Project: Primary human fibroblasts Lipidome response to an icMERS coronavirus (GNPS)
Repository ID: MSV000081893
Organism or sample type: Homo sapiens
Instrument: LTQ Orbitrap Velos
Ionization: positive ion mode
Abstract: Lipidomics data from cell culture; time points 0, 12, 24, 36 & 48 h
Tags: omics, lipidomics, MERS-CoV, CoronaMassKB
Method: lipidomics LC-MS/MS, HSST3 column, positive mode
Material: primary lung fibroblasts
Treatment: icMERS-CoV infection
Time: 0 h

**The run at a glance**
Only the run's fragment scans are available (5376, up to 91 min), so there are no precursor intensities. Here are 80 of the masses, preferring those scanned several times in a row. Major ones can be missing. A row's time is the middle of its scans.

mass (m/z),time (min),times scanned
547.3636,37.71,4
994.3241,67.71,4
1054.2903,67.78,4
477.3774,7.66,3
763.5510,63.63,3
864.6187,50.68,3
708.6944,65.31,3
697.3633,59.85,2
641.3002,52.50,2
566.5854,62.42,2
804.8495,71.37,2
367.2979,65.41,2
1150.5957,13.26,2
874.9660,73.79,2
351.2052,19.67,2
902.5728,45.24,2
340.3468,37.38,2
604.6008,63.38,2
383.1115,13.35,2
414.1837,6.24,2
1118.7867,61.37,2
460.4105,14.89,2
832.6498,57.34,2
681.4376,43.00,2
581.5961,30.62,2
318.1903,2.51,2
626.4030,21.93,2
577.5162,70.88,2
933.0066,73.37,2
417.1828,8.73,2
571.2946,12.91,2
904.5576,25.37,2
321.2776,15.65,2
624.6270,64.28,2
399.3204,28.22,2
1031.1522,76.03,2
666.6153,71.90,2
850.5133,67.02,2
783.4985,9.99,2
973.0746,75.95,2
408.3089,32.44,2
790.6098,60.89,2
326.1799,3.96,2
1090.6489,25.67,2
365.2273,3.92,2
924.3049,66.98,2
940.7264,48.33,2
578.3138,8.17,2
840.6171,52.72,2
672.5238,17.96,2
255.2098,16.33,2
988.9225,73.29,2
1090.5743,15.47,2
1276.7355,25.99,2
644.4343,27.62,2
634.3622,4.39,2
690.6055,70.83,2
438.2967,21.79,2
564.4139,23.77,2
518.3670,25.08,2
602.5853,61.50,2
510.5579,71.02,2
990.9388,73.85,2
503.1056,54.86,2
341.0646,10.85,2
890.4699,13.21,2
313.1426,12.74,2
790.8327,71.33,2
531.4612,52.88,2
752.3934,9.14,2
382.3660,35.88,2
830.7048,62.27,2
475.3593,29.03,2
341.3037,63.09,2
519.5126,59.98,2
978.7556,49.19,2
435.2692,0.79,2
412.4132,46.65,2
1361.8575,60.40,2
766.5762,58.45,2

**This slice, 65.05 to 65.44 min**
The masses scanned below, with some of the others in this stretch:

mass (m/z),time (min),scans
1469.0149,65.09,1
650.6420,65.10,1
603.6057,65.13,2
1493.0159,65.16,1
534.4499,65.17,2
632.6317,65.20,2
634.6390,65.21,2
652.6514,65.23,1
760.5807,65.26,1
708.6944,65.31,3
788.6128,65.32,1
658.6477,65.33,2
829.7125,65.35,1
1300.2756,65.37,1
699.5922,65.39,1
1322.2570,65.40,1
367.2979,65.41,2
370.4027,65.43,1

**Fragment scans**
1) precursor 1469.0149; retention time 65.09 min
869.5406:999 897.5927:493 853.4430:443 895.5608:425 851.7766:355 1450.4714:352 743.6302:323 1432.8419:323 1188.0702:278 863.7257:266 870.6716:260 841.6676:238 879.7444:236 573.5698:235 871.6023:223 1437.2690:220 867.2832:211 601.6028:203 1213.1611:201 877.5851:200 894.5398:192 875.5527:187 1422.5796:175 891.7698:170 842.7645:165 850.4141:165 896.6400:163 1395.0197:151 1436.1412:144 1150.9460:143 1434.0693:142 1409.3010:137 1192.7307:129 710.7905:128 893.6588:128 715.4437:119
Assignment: Ion formula probably C81H146NO17P2+. The selected precursor is its M+2 isotope peak.

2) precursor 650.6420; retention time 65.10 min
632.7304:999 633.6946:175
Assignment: Ion formula probably C42H84NO3+.

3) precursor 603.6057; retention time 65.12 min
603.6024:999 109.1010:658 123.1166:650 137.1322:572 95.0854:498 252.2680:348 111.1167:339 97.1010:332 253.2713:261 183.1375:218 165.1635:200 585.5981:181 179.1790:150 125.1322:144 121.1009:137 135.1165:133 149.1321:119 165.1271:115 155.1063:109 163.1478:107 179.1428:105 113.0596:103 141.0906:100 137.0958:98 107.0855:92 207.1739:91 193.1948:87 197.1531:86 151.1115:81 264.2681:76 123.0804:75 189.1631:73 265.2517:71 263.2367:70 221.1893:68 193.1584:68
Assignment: The ion is best explained as C41H79O2+.
Annotated peaks: 95.0854 C7H11+; 97.1010 C7H13+; 107.0855 C8H11+; 109.1010 C8H13+; 111.1167 C8H15+; 113.0596 C6H9O2+; 121.1009 C9H13+; 123.0804 C8H11O+; 123.1166 C9H15+; 125.1322 C9H17+; 135.1165 C10H15+; 137.0958 C9H13O+; 137.1322 C10H17+; 141.0906 C8H13O2+; 149.1321 C11H17+; 151.1115 C10H15O+; 155.1063 C9H15O2+; 163.1478 C12H19+; 165.1271 C11H17O+; 165.1635 C12H21+; 179.1428 C12H19O+; 179.1790 C13H23+; 183.1375 C11H19O2+; 189.1631 C14H21+; 193.1584 C13H21O+; 193.1948 C14H25+; 197.1531 C12H21O2+; 207.1739 C14H23O+; 221.1893 C15H25O+; 263.2367 C18H31O+; 265.2517 C18H33O+; 603.6024 precursor

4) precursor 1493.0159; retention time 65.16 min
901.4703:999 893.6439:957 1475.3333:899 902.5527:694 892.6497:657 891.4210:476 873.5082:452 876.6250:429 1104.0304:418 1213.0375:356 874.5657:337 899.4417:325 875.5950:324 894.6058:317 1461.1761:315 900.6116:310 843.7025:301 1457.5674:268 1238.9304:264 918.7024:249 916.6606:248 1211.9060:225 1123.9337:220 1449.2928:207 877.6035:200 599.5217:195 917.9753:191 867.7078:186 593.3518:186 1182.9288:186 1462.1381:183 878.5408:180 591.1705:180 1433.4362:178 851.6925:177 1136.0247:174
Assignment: Ion formula probably C83H148NO17P2+. Much of the strong signal is not assigned to this ion.

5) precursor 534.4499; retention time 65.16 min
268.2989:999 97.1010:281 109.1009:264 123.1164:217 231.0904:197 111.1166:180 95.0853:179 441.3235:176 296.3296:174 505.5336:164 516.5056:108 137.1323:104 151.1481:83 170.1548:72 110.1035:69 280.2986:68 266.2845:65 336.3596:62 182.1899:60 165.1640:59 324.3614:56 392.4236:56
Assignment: Ion formula probably C33H60NO4+.
Annotated peaks: 95.0853 C7H11+; 97.1010 C7H13+; 109.1009 C8H13+; 111.1166 C8H15+; 123.1164 C9H15+; 137.1323 C10H17+; 151.1481 C11H19+; 165.1640 C12H21+; 182.1899 C12H24N+; 266.2845 C18H36N+; 268.2989 C18H38N+; 280.2986 C19H38N+; 296.3296 C20H42N+; 324.3614 C22H46N+; 392.4236 C27H54N+

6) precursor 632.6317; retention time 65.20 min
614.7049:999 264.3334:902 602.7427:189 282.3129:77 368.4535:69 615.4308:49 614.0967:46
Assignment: Ion formula C42H82NO2+; adduct and structure open. This scan alone may not settle the call. Much of the strong signal is not assigned to this ion.

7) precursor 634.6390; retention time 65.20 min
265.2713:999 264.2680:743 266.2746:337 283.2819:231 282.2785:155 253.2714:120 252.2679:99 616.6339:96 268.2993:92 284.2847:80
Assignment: Ion formula probably C42H82NO2+. The selected precursor is its M+2 isotope peak.

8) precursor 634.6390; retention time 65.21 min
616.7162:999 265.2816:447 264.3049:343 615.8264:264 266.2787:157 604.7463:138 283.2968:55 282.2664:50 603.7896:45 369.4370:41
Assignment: Ion formula probably C42H82NO2+. The selected precursor is its M+2 isotope peak.

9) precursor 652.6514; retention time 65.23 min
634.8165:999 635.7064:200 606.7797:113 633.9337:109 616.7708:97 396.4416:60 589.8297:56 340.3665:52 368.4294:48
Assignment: Reads as inorganic or metal-containing ion.

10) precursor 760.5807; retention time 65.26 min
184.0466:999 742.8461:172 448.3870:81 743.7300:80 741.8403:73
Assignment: Ion formula probably C42H83NO8P+. This scan alone may not settle the call.

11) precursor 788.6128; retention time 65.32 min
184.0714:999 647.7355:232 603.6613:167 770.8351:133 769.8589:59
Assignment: [M+H]+ of PC 36:1, C44H86NO8P (rule-based lipid annotation).

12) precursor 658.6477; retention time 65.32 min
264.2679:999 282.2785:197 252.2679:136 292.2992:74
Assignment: Level 3: Cer 18:1;O2/26:1 | C44H85NO3 | [M+H-H2O]+.
Annotated peaks: 252.2679 C17H34N+; 264.2679 C18H34N+; 282.2785 C18H36NO+; 292.2992 C20H38N+

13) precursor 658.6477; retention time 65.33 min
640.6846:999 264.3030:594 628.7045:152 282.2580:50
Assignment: Ion formula C44H84NO2+; adduct and structure open. This scan alone may not settle the call. Much of the strong signal is not assigned to this ion.

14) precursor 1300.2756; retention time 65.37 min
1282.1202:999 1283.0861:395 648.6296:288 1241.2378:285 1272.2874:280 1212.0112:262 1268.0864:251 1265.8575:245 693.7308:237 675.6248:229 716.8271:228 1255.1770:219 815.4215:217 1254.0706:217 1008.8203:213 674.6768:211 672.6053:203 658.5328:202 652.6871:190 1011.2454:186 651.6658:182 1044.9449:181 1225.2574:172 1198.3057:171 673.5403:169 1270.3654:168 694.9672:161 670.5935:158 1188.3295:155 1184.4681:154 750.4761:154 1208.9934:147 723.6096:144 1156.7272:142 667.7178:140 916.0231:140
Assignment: Ion formula probably C84H167N2O6+. Another ion of the same compound would help confirm this. Much of the strong signal is not assigned to this ion.

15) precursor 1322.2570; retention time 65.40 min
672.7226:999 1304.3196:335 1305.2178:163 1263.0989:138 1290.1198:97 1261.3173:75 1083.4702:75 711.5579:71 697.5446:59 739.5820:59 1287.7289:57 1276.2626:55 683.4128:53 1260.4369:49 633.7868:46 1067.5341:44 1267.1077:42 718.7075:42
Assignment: Ion formula probably C84H166N2NaO6+. Another ion of the same compound would help confirm this. Much of the strong signal is not assigned to this ion.

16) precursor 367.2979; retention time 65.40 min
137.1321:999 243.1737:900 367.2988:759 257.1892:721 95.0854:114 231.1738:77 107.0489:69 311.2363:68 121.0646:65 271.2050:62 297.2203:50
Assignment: Ion formula probably C26H39O+.
Annotated peaks: 95.0854 C7H11+; 107.0489 C7H7O+; 121.0646 C8H9O+; 137.1321 C10H17+; 231.1738 C16H23O+; 243.1737 C17H23O+; 257.1892 C18H25O+; 271.2050 C19H27O+ (C7H12 lost); 297.2203 C21H29O+ (C5H10 lost); 311.2363 C22H31O+ (C4H8 lost); 367.2988 precursor

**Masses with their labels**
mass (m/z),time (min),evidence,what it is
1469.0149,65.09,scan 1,perhaps an isotope peak of C81H146NO17P2+
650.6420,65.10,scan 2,tentatively C42H84NO3+
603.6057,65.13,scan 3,C41H79O2+
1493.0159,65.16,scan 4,tentatively C83H148NO17P2+ (the spectrum may be mixed)
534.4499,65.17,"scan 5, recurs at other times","tentatively C33H60NO4+ (perhaps background, or a peak's tail)"
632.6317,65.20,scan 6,probably C42H82NO2+ (the spectrum may be mixed)
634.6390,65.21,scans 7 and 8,perhaps an isotope peak of C42H82NO2+
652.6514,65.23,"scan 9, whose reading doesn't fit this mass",unknown
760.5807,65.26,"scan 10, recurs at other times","tentatively C42H83NO8P+ (perhaps background, or a peak's tail)"
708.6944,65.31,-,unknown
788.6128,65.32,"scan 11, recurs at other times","PC 36:1, C44H86NO8P [M+H]+ (perhaps background, or a peak's tail)"
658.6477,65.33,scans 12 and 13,"Cer 18:1;O2/26:1, C44H85NO3 [M+H-H2O]+"
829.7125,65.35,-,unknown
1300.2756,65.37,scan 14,tentatively C84H167N2O6+ (the spectrum may be mixed)
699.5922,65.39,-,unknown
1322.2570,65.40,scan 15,tentatively C84H166N2NaO6+ (the spectrum may be mixed)
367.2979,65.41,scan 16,tentatively C26H39O+
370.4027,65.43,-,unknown